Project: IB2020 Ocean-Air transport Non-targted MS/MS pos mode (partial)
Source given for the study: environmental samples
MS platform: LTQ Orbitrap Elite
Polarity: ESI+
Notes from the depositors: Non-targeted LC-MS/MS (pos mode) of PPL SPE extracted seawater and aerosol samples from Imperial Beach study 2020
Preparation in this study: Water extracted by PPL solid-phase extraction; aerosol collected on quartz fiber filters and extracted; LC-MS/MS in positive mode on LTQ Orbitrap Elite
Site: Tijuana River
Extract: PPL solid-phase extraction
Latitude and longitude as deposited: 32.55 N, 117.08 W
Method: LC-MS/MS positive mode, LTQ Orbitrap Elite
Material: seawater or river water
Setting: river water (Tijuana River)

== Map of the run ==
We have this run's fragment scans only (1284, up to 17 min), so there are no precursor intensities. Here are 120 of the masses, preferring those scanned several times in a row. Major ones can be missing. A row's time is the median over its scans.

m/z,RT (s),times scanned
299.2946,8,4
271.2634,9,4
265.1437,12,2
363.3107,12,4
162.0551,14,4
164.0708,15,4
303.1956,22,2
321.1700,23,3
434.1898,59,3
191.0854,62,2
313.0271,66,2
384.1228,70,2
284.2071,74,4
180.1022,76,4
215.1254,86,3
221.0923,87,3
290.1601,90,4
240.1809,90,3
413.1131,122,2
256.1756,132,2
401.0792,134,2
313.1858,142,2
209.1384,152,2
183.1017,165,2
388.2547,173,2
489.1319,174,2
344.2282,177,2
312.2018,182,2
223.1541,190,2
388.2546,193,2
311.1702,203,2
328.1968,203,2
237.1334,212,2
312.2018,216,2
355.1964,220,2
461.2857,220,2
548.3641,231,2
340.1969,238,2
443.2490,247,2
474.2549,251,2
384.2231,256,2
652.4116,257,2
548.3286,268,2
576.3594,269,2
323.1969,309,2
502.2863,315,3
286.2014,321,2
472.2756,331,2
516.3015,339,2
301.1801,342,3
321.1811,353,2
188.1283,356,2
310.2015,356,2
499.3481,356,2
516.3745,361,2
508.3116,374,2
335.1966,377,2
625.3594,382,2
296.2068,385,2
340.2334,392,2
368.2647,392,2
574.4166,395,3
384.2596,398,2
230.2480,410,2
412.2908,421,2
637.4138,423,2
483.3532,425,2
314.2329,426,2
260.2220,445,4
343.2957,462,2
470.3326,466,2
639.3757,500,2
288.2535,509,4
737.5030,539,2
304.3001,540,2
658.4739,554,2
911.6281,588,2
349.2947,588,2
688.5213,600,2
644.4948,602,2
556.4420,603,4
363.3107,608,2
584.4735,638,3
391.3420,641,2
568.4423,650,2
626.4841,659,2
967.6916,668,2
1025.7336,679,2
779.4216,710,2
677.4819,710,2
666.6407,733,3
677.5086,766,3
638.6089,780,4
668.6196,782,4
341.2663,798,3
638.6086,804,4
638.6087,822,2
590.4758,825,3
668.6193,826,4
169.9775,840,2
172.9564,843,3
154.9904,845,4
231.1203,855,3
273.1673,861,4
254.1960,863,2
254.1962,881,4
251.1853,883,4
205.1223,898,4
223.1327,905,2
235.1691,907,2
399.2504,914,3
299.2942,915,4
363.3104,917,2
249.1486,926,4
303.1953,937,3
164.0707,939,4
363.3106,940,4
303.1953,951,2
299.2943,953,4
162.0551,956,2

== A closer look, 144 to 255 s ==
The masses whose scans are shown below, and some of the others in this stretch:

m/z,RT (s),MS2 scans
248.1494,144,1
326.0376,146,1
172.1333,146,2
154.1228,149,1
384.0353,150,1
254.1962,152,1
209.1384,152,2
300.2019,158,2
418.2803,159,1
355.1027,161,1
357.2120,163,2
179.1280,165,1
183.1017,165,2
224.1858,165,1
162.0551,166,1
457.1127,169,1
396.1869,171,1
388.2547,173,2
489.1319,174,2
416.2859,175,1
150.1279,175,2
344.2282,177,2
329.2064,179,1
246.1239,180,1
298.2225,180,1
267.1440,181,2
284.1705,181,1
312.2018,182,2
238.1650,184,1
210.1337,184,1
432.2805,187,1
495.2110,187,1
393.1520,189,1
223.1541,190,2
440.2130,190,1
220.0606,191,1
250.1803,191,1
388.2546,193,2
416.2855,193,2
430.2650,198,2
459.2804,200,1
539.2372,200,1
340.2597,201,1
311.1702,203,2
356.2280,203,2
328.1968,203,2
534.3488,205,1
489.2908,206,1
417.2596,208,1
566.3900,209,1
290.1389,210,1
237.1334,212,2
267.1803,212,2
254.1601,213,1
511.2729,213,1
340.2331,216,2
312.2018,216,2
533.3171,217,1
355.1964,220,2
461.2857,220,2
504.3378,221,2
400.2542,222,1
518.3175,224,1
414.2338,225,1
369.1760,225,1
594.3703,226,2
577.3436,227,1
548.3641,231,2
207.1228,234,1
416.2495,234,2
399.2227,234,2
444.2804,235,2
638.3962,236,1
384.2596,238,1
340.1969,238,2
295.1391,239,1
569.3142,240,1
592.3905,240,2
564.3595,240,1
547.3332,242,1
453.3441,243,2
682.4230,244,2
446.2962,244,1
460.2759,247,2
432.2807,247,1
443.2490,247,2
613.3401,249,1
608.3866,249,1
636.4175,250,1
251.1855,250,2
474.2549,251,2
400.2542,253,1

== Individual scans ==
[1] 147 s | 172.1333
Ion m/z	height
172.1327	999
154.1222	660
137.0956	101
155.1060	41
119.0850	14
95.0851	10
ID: gabapentin, C9H17NO2, [M+H]+, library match (level 2). SMILES C1CCCC(CN)(CC(=O)O)C1. Compound class: Carboxylic acids and derivatives.
Peak assignments: m/z 95.0851 C7H11+ (loss of C2H7NO2) | m/z 119.0850 C9H11+ (loss of 2 H2O + NH3) | m/z 137.0956 C9H13O+ (loss of H2O + NH3) | m/z 154.1222 C9H16NO+ (loss of H2O) | m/z 155.1060 C9H15O2+ (loss of NH3) | m/z 172.1327 precursor

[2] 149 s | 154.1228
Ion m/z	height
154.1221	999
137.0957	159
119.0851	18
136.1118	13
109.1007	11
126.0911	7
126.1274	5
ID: Appears at about the same time as scan 1, and together they fit one molecule, C9H17NO2, as [M+H]+ there and [M+H-H2O]+ here. That would make the ion C9H16NO+.
Peak assignments: m/z 109.1007 C8H13+ (loss of CH3NO) | m/z 119.0851 C9H11+ (loss of H2O + NH3) | m/z 126.0911 C7H12NO+ (loss of C2H4) | m/z 136.1118 C9H14N+ (loss of H2O) | m/z 137.0957 C9H13O+ (loss of NH3) | m/z 154.1221 precursor

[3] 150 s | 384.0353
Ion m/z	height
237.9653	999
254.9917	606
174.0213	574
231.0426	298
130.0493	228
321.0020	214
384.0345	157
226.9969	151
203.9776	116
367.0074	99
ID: Best ion formula, uncertain: C11H18N3O6S3+. (p = 0.69).
Peak assignments: m/z 130.0493 C5H8NO3+ | m/z 174.0213 C6H8NO3S+ | m/z 203.9776 C6H6NO3S2+ | m/z 226.9969 C5H11N2O2S3+ | m/z 231.0426 C8H11N2O4S+ | m/z 237.9653 C6H8NO3S3+ | m/z 254.9917 C6H11N2O3S3+ | m/z 321.0020 C10H13N2O4S3+ (loss of CH5NO2) | m/z 367.0074 C11H15N2O6S3+ (loss of NH3) | m/z 384.0345 precursor
Possible structures for C11H19N3O7S3 [M+H-H2O]+ (probability): NC(CCC(=O)NC(CSSSCC(N)C(=O)O)C(=O)O)C(=O)O (in silico) 9% | NC(CSSSCC(N)C(=O)NC(CCC(=O)O)C(=O)O)C(=O)O (in silico) 8% | none of these 83%

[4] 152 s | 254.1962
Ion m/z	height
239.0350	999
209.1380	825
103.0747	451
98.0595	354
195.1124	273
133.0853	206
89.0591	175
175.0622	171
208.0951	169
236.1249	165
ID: Best ion formula, uncertain: C11H28NO5+. A better scan would help confirm this.

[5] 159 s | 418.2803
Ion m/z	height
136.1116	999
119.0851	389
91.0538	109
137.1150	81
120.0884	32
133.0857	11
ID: Ranked ion formulas (unconfirmed): C21H40NO7+ 0.83. If C21H40NO7+: assigned product ions: 136.1116 C9H14N+, 119.0851 C9H11+, 91.0538 C7H7+. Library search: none.

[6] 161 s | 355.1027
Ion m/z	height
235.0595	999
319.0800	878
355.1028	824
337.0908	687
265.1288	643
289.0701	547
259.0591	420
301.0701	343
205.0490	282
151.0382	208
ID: [M+H]+ of C16H18O9; a weak lead is Biflorin, Cc1cc(=O)c2c(O)c(C3OC(CO)C(O)C(O)C3O)c(O)cc2o1 or something close to it. (p = 0.51).
Peak assignments: m/z 151.0382 C8H7O3+ | m/z 205.0490 C11H9O4+ | m/z 235.0595 C12H11O5+ | m/z 259.0591 C14H11O5+ | m/z 289.0701 C15H13O6+ | m/z 301.0701 C16H13O6+ (loss of 3 H2O) | m/z 319.0800 C16H15O7+ (loss of 2 H2O) | m/z 337.0908 C16H17O8+ (loss of H2O) | m/z 355.1028 precursor
Possible structures for C16H18O9 [M+H]+ (probability): Biflorin, Cc1cc(=O)c2c(O)c(C3OC(CO)C(O)C(O)C3O)c(O)cc2o1 37% | Isobiflorin, Cc1cc(=O)c2c(O)cc(O)c(C3OC(CO)C(O)C(O)C3O)c2o1 21% | none of these 42%

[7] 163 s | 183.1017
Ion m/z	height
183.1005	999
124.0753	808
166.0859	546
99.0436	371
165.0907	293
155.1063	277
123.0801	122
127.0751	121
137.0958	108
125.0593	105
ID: Ion formula C10H15O3+; adduct and structure open. A better scan would help confirm this. (p = 0.98).
Peak assignments: m/z 99.0436 C5H7O2+ (loss of C5H8O) | m/z 123.0801 C8H11O+ (loss of C2H4O2) | m/z 125.0593 C7H9O2+ (loss of C3H6O) | m/z 127.0751 C7H11O2+ (loss of C3H4O) | m/z 137.0958 C9H13O+ (loss of CH2O2) | m/z 155.1063 C9H15O2+ (loss of CO) | m/z 165.0907 C10H13O2+ (loss of H2O) | m/z 183.1005 precursor

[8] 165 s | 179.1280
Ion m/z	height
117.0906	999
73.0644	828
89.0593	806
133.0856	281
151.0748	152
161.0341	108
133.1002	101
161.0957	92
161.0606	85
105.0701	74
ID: [M+H]+ of C8H18O4; a weak lead is 2-[2-(2-Ethoxyethoxy)ethoxy]ethanol, CCOCCOCCOCCO or something close to it. (p = 0.53). Likely class: Organooxygen compounds.
Peak assignments: m/z 73.0644 C4H9O+ | m/z 89.0593 C4H9O2+ (loss of C4H10O2) | m/z 117.0906 C6H13O2+ (loss of C2H6O2) | m/z 133.0856 C6H13O3+ (loss of C2H6O)
Possible structures for C8H18O4 [M+H]+ (probability): 2-[2-(2-Ethoxyethoxy)ethoxy]ethanol, CCOCCOCCOCCO 27% | none of these 73%

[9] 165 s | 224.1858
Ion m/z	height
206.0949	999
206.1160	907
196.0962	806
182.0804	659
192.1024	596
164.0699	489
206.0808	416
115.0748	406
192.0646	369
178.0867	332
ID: Formula: undetermined. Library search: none.

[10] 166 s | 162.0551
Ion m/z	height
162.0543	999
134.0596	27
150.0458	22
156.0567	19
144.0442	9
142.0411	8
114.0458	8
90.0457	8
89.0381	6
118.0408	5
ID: Best ion formula, uncertain: C9H8NO2+.

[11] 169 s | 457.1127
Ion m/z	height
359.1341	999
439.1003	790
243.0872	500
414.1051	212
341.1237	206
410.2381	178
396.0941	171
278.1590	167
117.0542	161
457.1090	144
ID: Formula C17H21N4O9P, ion [M+H]+. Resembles flavin mononucleotide (Cc1cc2nc3c(=O)[nH]c(=O)nc-3n(CC(O)C(O)C(O)COP(=O)(O)O)c2cc1C) but not peak for peak; possibly an isomer. Class: Nucleosides, nucleotides, and analogues > Flavin nucleotides.
Peak assignments: m/z 117.0542 C5H9O3+ | m/z 243.0872 C12H11N4O2+ | m/z 341.1237 C15H22N2O5P+ | m/z 359.1341 C17H19N4O5+ (loss of H3PO4) | m/z 396.0941 C16H19N3O7P+ (loss of CH3NO2) | m/z 414.1051 C16H21N3O8P+ (loss of HNCO) | m/z 439.1003 C17H20N4O8P+ (loss of H2O) | m/z 457.1090 precursor

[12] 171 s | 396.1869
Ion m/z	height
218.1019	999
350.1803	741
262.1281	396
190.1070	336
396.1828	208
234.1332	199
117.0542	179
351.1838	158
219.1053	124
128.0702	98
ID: Ion formula C16H30NO10+; adduct and structure open. (p = 0.96). Likely class: Carboxylic acids and derivatives.
Peak assignments: m/z 117.0542 C5H9O3+ | m/z 128.0702 C6H10NO2+ | m/z 190.1070 C8H16NO4+ | m/z 218.1019 C9H16NO5+ | m/z 234.1332 C10H20NO5+ | m/z 262.1281 C11H20NO6+ | m/z 350.1803 C15H28NO8+ (loss of CH2O2) | m/z 396.1828 precursor

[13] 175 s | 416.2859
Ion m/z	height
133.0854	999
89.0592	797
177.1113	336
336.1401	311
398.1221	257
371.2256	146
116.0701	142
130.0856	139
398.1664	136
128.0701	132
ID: Likely formula C18H38O9 ([M+NH4]+, ion C18H42NO9+). (p = 0.78). Likely class: Organooxygen compounds. A better scan would help confirm this.
Peak assignments: m/z 89.0592 C4H9O2+ | m/z 133.0854 C6H13O3+ | m/z 177.1113 C8H17O4+ | m/z 371.2256 C16H35O9+ (loss of C2H7N)
Possible structures for C18H38O9 [M+NH4]+ (probability): 3,6,9,12,15,18,21,24-octaoxahexacosan-1-ol, CCOCCOCCOCCOCCOCCOCCOCCOCCO 30% | none of these 70%

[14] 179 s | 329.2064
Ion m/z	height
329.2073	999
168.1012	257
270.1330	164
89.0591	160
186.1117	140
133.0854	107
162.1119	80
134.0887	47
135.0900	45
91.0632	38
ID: Best ion formula, uncertain: C16H29N2O5+. A better scan would help confirm this. (p = 0.77).
Peak assignments: m/z 89.0591 C4H9O2+ | m/z 133.0854 C6H13O3+ | m/z 162.1119 C7H16NO3+ | m/z 168.1012 C9H14NO2+ | m/z 186.1117 C9H16NO3+ | m/z 270.1330 C13H20NO5+ (loss of C3H9N) | m/z 329.2073 precursor
Possible structures for C16H28N2O5 [M+H]+ (probability): C[N+](C)(C)CC(CC(=O)[O-])OC(=O)CCC(=O)N1CCCCC1 (in silico) 10% | none of these 90%

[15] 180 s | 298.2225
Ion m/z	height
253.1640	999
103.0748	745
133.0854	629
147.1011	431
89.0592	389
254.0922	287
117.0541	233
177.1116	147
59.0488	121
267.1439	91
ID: Best ion formula, uncertain: C13H32NO6+. (p = 0.57).
Peak assignments: m/z 59.0488 C3H7O+ | m/z 89.0592 C4H9O2+ | m/z 103.0748 C5H11O2+ | m/z 117.0541 C5H9O3+ | m/z 133.0854 C6H13O3+ | m/z 147.1011 C7H15O3+ | m/z 253.1640 C11H25O6+ (loss of C2H7N)

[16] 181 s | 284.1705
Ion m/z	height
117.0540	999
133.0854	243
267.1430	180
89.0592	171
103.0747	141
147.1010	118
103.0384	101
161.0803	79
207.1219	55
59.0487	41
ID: Tentatively COC(=O)COCCOCCOCCOCCO (C11H22O7, [M+NH4]+). (p = 0.67). Likely class: Carboxylic acids and derivatives.
Peak assignments: m/z 59.0487 C3H7O+ | m/z 89.0592 C4H9O2+ | m/z 103.0384 C4H7O3+ | m/z 103.0747 C5H11O2+ | m/z 117.0540 C5H9O3+ | m/z 133.0854 C6H13O3+ | m/z 147.1010 C7H15O3+ | m/z 207.1219 C9H19O5+ (loss of C2H7NO2) | m/z 267.1430 C11H23O7+ (loss of NH3)
Possible structures for C11H22O7 [M+NH4]+ (probability): COC(=O)COCCOCCOCCOCCO 67% | none of these 33%

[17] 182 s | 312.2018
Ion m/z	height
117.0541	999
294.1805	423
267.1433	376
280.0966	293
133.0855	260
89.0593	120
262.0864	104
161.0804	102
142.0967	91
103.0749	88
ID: Likely formula C13H26O7 ([M+NH4]+, ion C13H30NO7+). (p = 0.87).
Peak assignments: m/z 89.0593 C4H9O2+ | m/z 103.0749 C5H11O2+ | m/z 117.0541 C5H9O3+ | m/z 133.0855 C6H13O3+ | m/z 161.0804 C7H13O4+ | m/z 267.1433 C11H23O7+ (loss of C2H7N)
Possible structures for C13H26O7 [M+NH4]+ (probability): CCOCCOCCOCCOCCOCC(=O)OC 8% | CCOC(=O)CCOCCOCCOCCOCCO 7% | none of these 85%

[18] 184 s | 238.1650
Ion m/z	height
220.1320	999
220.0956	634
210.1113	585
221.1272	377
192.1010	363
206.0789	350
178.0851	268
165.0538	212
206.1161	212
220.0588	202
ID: Best ion formula, uncertain: C10H24NO5+. The call may need more than this one scan.

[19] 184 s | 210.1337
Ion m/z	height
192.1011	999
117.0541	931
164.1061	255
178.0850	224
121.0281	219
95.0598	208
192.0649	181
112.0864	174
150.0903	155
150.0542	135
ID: Ion formula C8H20NO5+; adduct and structure open. This ion alone may not settle the call.

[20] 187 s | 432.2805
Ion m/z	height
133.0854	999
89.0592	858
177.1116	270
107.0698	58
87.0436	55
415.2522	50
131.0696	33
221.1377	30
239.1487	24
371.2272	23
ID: [M+NH4]+ of C18H38O10, probably Nonaethylene glycol, OCCOCCOCCOCCOCCOCCOCCOCCOCCO. (p = 0.88). Likely class: Organooxygen compounds.
Peak assignments: m/z 87.0436 C4H7O2+ | m/z 89.0592 C4H9O2+ | m/z 107.0698 C4H11O3+ | m/z 133.0854 C6H13O3+ | m/z 177.1116 C8H17O4+ | m/z 415.2522 C18H39O10+ (loss of NH3)
Possible structures for C18H38O10 [M+NH4]+ (probability): Nonaethylene glycol, OCCOCCOCCOCCOCCOCCOCCOCCOCCO 88% | none of these 12%

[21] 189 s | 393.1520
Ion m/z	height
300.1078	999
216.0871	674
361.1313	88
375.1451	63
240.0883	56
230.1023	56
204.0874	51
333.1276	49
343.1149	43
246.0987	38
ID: Tentatively COC(=O)NC(C(=O)OC)C(O)Cc1c(C)nc2n(C)c3nc[nH]c3c(=O)n12 (C16H20N6O6, [M+H]+). (p = 0.66). Likely class: Carboxylic acids and derivatives.
Peak assignments: m/z 204.0874 C9H10N5O+ | m/z 216.0871 C10H10N5O+ | m/z 230.1023 C11H12N5O+ | m/z 300.1078 C14H14N5O3+ (loss of C2H7NO3)
Possible structures for C16H20N6O6 [M+H]+ (probability): COC(=O)NC(C(=O)OC)C(O)Cc1c(C)nc2n(C)c3nc[nH]c3c(=O)n12 66% | COC(=O)NC(CC(O)c1c(C)nc2n(C)c3nc[nH]c3c(=O)n12)C(=O)OC (in silico) 3% | none of these 31%

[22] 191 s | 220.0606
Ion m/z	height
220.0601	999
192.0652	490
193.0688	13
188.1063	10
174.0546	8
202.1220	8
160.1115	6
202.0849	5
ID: Likely formula C11H9NO4 ([M+H]+, ion C11H10NO4+). (p = 0.99). Likely class: Quinolines and derivatives.
Peak assignments: m/z 192.0652 C10H10NO3+ (loss of CO) | m/z 220.0601 precursor
Possible structures for C11H9NO4 [M+H]+ (probability): 4-hydroxy-8-methoxyquinoline-2-carboxylic acid, COc1cccc2c(O)cc(C(=O)O)nc12 42% | COc1cc(C(=O)O)nc2c(O)cccc12 4% | 7-Methoxy-4-oxo-1,4-dihydroquinoline-2-carboxylic acid, COc1ccc2c(=O)cc(C(=O)O)[nH]c2c1 4% | 6-Methoxykynurenic acid, COc1ccc2[nH]c(C(=O)O)cc(=O)c2c1 3% | none of these 47%

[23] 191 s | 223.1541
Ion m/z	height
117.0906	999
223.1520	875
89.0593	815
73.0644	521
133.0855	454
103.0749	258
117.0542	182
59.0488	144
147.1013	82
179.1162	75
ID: [M+H]+ of C10H22O5; a weak lead is 3,6,9,12-Tetraoxatetradecan-1-ol, CCOCCOCCOCCOCCO or something close to it. (p = 0.50). Likely class: Organooxygen compounds.
Peak assignments: m/z 59.0488 C3H7O+ | m/z 73.0644 C4H9O+ | m/z 89.0593 C4H9O2+ | m/z 103.0749 C5H11O2+ | m/z 117.0542 C5H9O3+ | m/z 117.0906 C6H13O2+ | m/z 133.0855 C6H13O3+ (loss of C4H10O2) | m/z 147.1013 C7H15O3+ (loss of C3H8O2) | m/z 223.1520 precursor
Possible structures for C10H22O5 [M+H]+ (probability): 3,6,9,12-Tetraoxatetradecan-1-ol, CCOCCOCCOCCOCCO 41% | none of these 59%

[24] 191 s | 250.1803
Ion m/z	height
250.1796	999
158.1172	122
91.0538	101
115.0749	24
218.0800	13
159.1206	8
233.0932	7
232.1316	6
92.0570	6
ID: Likely formula C15H24NO2 ([M]+, ion C15H24NO2+). (p = 0.74).
Peak assignments: m/z 91.0538 C7H7+ | m/z 115.0749 C6H11O2+ | m/z 158.1172 C8H16NO2+ (loss of C7H8) | m/z 250.1796 precursor
Possible structures for C15H24NO2 [M]+ (probability): COC(=O)CCCC[N+](C)(C)Cc1ccccc1 (in silico) 8% | C[N+](C)(CCCCCC(=O)O)Cc1ccccc1 (in silico) 3% | benzyl-dimethyl-(3-propanoyloxypropyl)azanium, CCC(=O)OCCC[N+](C)(C)Cc1ccccc1 3% | none of these 86%

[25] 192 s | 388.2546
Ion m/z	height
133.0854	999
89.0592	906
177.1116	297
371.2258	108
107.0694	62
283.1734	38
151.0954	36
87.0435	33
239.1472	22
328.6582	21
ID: [M+NH4]+ of C16H34O9, probably Octaethylene glycol, OCCOCCOCCOCCOCCOCCOCCOCCO. (p = 0.90). Likely class: Organooxygen compounds.
Peak assignments: m/z 89.0592 C4H9O2+ | m/z 107.0694 C4H11O3+ | m/z 133.0854 C6H13O3+ | m/z 177.1116 C8H17O4+ | m/z 371.2258 C16H35O9+ (loss of NH3)
Possible structures for C16H34O9 [M+NH4]+ (probability): Octaethylene glycol, OCCOCCOCCOCCOCCOCCOCCOCCO 90% | none of these 10%

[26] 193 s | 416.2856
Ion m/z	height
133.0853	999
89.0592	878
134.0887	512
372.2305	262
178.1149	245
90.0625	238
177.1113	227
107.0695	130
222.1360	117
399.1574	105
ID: Likely formula C18H38O9 ([M+NH4]+, ion C18H42NO9+). (p = 0.78). Likely class: Organooxygen compounds.
Peak assignments: m/z 89.0592 C4H9O2+ | m/z 107.0695 C4H11O3+ | m/z 133.0853 C6H13O3+ | m/z 177.1113 C8H17O4+
Possible structures for C18H38O9 [M+NH4]+ (probability): 3,6,9,12,15,18,21,24-octaoxahexacosan-1-ol, CCOCCOCCOCCOCCOCCOCCOCCOCCO 48% | OCCOCCOCCOCCCCOCCOCCOCCOCCO 6% | none of these 46%

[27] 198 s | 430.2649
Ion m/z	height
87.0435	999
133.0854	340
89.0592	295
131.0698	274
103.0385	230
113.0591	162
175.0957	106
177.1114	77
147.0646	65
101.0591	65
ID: Likely formula C18H36O10 ([M+NH4]+, ion C18H40NO10+). (p = 0.80).
Peak assignments: m/z 87.0435 C4H7O2+ | m/z 89.0592 C4H9O2+ | m/z 101.0591 C5H9O2+ | m/z 103.0385 C4H7O3+ | m/z 113.0591 C6H9O2+ | m/z 131.0698 C6H11O3+ | m/z 133.0854 C6H13O3+ | m/z 147.0646 C6H11O4+ | m/z 175.0957 C8H15O4+ | m/z 177.1114 C8H17O4+
Possible structures for C18H36O10 [M+NH4]+ (probability): CCOC(=O)COCCOCCOCCOCCOCCOCCOCCO 11% | COC(=O)CCOCCOCCOCCOCCOCCOCCOCCO 6% | none of these 83%

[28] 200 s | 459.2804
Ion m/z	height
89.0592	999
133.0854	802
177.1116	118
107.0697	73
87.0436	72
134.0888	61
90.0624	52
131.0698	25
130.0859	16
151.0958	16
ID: Tentatively decaethylene glycol, OCCOCCOCCOCCOCCOCCOCCOCCOCCOCCO (C20H42O11, [M+H]+). (p = 0.70). Likely class: Organooxygen compounds.
Peak assignments: m/z 87.0436 C4H7O2+ | m/z 89.0592 C4H9O2+ | m/z 107.0697 C4H11O3+ | m/z 133.0854 C6H13O3+ | m/z 177.1116 C8H17O4+
Possible structures for C20H42O11 [M+H]+ (probability): decaethylene glycol, OCCOCCOCCOCCOCCOCCOCCOCCOCCOCCO 70% | none of these 30%

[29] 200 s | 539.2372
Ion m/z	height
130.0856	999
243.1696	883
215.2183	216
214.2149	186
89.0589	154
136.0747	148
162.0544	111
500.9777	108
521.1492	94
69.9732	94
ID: By mass alone: 136.0747 C8H10NO+, 130.0856 C6H12NO2+, 89.0589 C4H9O2+. Possible markers: 89.0589 (polyethylene glycol unit). Formula: undetermined. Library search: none.

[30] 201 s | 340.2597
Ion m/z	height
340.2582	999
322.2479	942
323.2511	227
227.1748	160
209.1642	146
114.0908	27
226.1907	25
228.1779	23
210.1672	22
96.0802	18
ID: [M+H]+ of C18H33N3O3, probably O=C1CCCCCNC(=O)CCCCCNC(=O)CCCCCN1. (p = 0.75). Likely class: Lactams.
Peak assignments: m/z 209.1642 C12H21N2O+ | m/z 227.1748 C12H23N2O2+ | m/z 322.2479 C18H32N3O2+ (loss of H2O) | m/z 340.2582 precursor
Possible structures for C18H33N3O3 [M+H]+ (probability): O=C1CCCCCNC(=O)CCCCCNC(=O)CCCCCN1 75% | none of these 25%

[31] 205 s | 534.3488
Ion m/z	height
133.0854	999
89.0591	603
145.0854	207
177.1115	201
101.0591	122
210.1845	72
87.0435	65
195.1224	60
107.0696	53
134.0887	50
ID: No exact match. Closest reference: undecaethylene glycol, OCCOCCOCCOCCOCCOCCOCCOCCOCCOCCOCCO ([M+NH4]+ 520.3328), shifted by +14.0157 (+CH2). Likely C23H48O12, observed as [M+NH4]+. Treat the relationship as a lead only.
Peak assignments: m/z 87.0435 C4H7O2+ | m/z 89.0591 C4H9O2+ | m/z 101.0591 C5H9O2+ | m/z 133.0854 C6H13O3+ | m/z 145.0854 C7H13O3+ | m/z 177.1115 C8H17O4+

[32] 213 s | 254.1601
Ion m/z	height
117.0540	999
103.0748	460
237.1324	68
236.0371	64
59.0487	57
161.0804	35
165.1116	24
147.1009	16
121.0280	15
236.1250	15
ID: Ion formula C10H24NO6+; adduct and structure open. (p = 1.00).
Peak assignments: m/z 59.0487 C3H7O+ | m/z 103.0748 C5H11O2+ | m/z 117.0540 C5H9O3+ | m/z 237.1324 C10H21O6+ (loss of NH3)

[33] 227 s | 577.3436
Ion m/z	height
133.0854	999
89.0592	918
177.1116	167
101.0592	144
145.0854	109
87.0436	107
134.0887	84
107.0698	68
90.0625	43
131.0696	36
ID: Ion formula C25H53O14+; adduct and structure open. (p = 0.95).
Peak assignments: m/z 87.0436 C4H7O2+ | m/z 89.0592 C4H9O2+ | m/z 101.0592 C5H9O2+ | m/z 107.0698 C4H11O3+ | m/z 133.0854 C6H13O3+ | m/z 145.0854 C7H13O3+ | m/z 177.1116 C8H17O4+

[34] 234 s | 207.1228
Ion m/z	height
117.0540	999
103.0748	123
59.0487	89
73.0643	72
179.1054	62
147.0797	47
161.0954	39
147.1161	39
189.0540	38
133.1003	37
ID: Likely formula C9H18O5 ([M+H]+, ion C9H19O5+). (p = 0.99).
Peak assignments: m/z 59.0487 C3H7O+ | m/z 73.0643 C4H9O+ | m/z 103.0748 C5H11O2+ | m/z 117.0540 C5H9O3+ (loss of C4H10O2)
Possible structures for C9H18O5 [M+H]+ (probability): methyl 2-[2-(2-ethoxyethoxy)ethoxy]acetate, CCOCCOCCOCC(=O)OC 10% | none of these 90%

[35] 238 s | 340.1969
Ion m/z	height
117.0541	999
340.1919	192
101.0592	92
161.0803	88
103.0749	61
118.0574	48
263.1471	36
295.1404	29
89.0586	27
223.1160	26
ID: Likely formula C14H26O8 ([M+NH4]+, ion C14H30NO8+). (p = 0.95).
Peak assignments: m/z 101.0592 C5H9O2+ | m/z 103.0749 C5H11O2+ | m/z 117.0541 C5H9O3+ | m/z 161.0803 C7H13O4+ | m/z 340.1919 precursor
Possible structures for C14H26O8 [M+NH4]+ (probability): CCOC(=O)CCOCCOCCOCCOCCC(=O)O 20% | CCOC(=O)CCOCCOCCOCCOCC(=O)OC 13% | none of these 67%

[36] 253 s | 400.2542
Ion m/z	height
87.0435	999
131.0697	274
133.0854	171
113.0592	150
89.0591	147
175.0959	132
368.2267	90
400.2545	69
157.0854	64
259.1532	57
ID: Likely formula C17H34O9 ([M+NH4]+, ion C17H38NO9+). (p = 0.95).
Peak assignments: m/z 87.0435 C4H7O2+ | m/z 89.0591 C4H9O2+ | m/z 113.0592 C6H9O2+ | m/z 131.0697 C6H11O3+ | m/z 133.0854 C6H13O3+ | m/z 157.0854 C8H13O3+ | m/z 175.0959 C8H15O4+ | m/z 368.2267 C16H34NO8+ (loss of CH4O) | m/z 400.2545 precursor

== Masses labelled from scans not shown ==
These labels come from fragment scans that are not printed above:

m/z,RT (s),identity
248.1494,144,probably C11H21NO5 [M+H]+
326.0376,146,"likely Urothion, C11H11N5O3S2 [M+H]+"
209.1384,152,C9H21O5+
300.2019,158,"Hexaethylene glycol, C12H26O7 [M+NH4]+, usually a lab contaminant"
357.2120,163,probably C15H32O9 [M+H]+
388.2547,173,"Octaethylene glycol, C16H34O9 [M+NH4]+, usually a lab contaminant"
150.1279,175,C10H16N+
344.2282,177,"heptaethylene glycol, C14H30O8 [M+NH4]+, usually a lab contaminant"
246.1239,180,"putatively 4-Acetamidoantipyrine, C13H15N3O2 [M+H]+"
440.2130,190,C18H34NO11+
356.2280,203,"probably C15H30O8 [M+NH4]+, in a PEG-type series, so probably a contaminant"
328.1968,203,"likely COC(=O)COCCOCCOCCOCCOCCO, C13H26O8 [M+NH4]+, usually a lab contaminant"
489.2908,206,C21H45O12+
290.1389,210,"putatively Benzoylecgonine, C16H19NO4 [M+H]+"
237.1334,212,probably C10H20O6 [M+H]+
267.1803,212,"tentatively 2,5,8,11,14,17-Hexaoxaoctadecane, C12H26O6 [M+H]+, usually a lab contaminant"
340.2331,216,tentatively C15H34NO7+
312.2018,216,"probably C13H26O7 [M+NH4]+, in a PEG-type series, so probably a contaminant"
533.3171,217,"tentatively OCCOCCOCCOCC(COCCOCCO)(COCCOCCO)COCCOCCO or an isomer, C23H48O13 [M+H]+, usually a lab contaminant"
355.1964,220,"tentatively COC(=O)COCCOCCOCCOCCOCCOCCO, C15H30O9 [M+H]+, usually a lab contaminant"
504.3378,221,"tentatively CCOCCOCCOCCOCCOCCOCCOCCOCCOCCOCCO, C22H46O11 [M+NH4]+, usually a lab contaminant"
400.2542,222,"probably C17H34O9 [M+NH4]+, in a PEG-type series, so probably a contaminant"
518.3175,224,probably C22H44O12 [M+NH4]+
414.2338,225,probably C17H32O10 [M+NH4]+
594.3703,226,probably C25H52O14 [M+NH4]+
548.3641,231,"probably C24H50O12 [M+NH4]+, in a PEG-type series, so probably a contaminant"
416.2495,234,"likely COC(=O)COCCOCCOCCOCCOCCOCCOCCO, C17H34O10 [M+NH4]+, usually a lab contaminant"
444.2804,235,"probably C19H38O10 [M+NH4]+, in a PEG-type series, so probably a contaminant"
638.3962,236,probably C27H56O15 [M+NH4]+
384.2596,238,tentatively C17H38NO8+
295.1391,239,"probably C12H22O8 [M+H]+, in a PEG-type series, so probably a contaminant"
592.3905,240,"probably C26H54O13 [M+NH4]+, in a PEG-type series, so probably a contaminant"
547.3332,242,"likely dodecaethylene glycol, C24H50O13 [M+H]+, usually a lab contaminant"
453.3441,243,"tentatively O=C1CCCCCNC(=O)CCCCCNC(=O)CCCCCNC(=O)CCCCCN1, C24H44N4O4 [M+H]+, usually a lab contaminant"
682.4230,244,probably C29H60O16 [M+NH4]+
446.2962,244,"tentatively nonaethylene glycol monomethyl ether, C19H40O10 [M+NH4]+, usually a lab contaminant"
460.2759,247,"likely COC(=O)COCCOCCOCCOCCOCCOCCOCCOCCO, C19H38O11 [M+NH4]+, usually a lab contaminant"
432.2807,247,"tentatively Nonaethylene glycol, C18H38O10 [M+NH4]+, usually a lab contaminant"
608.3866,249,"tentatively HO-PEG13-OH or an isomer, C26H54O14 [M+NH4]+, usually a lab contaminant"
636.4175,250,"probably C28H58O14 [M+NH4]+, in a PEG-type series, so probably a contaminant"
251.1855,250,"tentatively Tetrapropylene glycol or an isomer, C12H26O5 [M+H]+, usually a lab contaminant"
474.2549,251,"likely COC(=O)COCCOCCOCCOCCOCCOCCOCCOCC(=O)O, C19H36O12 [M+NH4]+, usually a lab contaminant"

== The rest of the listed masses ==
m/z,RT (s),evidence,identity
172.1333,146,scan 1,"putatively gabapentin, C9H17NO2 [M+H]+"
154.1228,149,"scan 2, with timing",probably [M+H-H2O]+ of the molecule that gives 172.1333 (putatively gabapentin)
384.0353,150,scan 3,tentatively C11H18N3O6S3+
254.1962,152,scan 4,tentatively C11H28NO5+
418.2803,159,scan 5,no label
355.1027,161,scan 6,"tentatively Biflorin or an isomer, C16H18O9 [M+H]+"
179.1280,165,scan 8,"tentatively 2-[2-(2-Ethoxyethoxy)ethoxy]ethanol or an isomer, C8H18O4 [M+H]+, usually a lab contaminant"
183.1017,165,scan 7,probably C10H15O3+
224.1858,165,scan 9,no label
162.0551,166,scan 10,tentatively C9H8NO2+
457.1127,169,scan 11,"tentatively flavin mononucleotide or an isomer, C17H21N4O9P [M+H]+"
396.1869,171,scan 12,C16H30NO10+
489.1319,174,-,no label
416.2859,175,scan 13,probably C18H38O9 [M+NH4]+
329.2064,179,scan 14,tentatively C16H29N2O5+
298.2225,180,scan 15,tentatively C13H32NO6+
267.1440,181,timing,"probably [M+H]+ of the molecule that gives 284.1705 (tentatively COC(=O)COCCOCCOCCOCCO), usually a lab contaminant"
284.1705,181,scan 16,"tentatively COC(=O)COCCOCCOCCOCCO, C11H22O7 [M+NH4]+, usually a lab contaminant"
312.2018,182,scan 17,"probably C13H26O7 [M+NH4]+, in a PEG-type series, so probably a contaminant"
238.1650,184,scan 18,tentatively C10H24NO5+
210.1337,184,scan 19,probably C8H20NO5+
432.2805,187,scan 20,"likely Nonaethylene glycol, C18H38O10 [M+NH4]+, usually a lab contaminant"
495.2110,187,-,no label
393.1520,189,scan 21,"tentatively COC(=O)NC(C(=O)OC)C(O)Cc1c(C)nc2n(C)c3nc[nH]c3c(=O)n12, C16H20N6O6 [M+H]+"
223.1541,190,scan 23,"tentatively 3,6,9,12-Tetraoxatetradecan-1-ol or an isomer, C10H22O5 [M+H]+, usually a lab contaminant"
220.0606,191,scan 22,probably C11H9NO4 [M+H]+
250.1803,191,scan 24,probably C15H24NO2 [M]+
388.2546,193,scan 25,"likely Octaethylene glycol, C16H34O9 [M+NH4]+, usually a lab contaminant"
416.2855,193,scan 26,probably C18H38O9 [M+NH4]+
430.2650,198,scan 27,probably C18H36O10 [M+NH4]+
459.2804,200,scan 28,"tentatively decaethylene glycol, C20H42O11 [M+H]+, usually a lab contaminant"
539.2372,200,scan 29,no label
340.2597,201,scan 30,"likely O=C1CCCCCNC(=O)CCCCCNC(=O)CCCCCN1, C18H33N3O3 [M+H]+, usually a lab contaminant"
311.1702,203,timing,"probably [M+H]+ of the molecule that gives 328.1968 (likely COC(=O)COCCOCCOCCOCCOCCO), usually a lab contaminant"
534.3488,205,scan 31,probably C23H48O12 [M+NH4]+
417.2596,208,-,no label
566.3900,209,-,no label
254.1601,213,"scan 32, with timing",probably [M+NH4]+ of the molecule that gives 237.1334 (C10H20O6)
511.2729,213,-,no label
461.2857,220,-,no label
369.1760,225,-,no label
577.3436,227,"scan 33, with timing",probably [M+H]+ of the molecule that gives 594.3703 (C25H52O14)
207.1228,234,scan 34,probably C9H18O5 [M+H]+
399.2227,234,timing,"probably [M+H]+ of the molecule that gives 416.2495 (likely COC(=O)COCCOCCOCCOCCOCCOCCOCCO), usually a lab contaminant"
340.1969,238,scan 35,probably C14H26O8 [M+NH4]+
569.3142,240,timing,"probably [M+Na]+ of the molecule that gives 547.3332 (likely dodecaethylene glycol), usually a lab contaminant"
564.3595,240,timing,"probably [M+NH4]+ of the molecule that gives 547.3332 (likely dodecaethylene glycol), usually a lab contaminant"
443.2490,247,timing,"probably [M+H]+ of the molecule that gives 460.2759 (likely COC(=O)COCCOCCOCCOCCOCCOCCOCCOCCO), usually a lab contaminant"
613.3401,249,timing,"probably [M+Na]+ of the molecule that gives 608.3866 (tentatively HO-PEG13-OH or an isomer), usually a lab contaminant"
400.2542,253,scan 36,"probably C17H34O9 [M+NH4]+, in a PEG-type series, so probably a contaminant"

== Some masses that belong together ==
- At 146 s, 2 masses probably come from one molecule, putatively gabapentin (C9H17NO2): 172.1333 [M+H]+ and 154.1228 [M+H-H2O]+.
- At 181 s, 2 masses probably come from one molecule, tentatively COC(=O)COCCOCCOCCOCCO (C11H22O7), usually a lab contaminant: 284.1705 [M+NH4]+ and 267.1440 [M+H]+.
- At 203 s, 2 masses probably come from one molecule, likely COC(=O)COCCOCCOCCOCCOCCO (C13H26O8), usually a lab contaminant: 328.1968 [M+NH4]+ and 311.1702 [M+H]+.
- At 212 s, 2 masses probably come from one molecule, C10H20O6: 237.1334 [M+H]+ and 254.1601 [M+NH4]+.
- At 226 s, 2 masses probably come from one molecule, C25H52O14: 594.3703 [M+NH4]+ and 577.3436 [M+H]+.
- At 234 s, 2 masses probably come from one molecule, likely COC(=O)COCCOCCOCCOCCOCCOCCOCCO (C17H34O10), usually a lab contaminant: 416.2495 [M+NH4]+ and 399.2227 [M+H]+.
- At 242 s, 3 masses probably come from one molecule, likely dodecaethylene glycol (C24H50O13), usually a lab contaminant: 547.3332 [M+H]+, 569.3142 [M+Na]+ and 564.3595 [M+NH4]+.
- At 247 s, 2 masses probably come from one molecule, likely COC(=O)COCCOCCOCCOCCOCCOCCOCCOCCO (C19H38O11), usually a lab contaminant: 460.2759 [M+NH4]+ and 443.2490 [M+H]+.
- At 249 s, 2 masses probably come from one molecule, tentatively HO-PEG13-OH or an isomer (C26H54O14), usually a lab contaminant: 608.3866 [M+NH4]+ and 613.3401 [M+Na]+.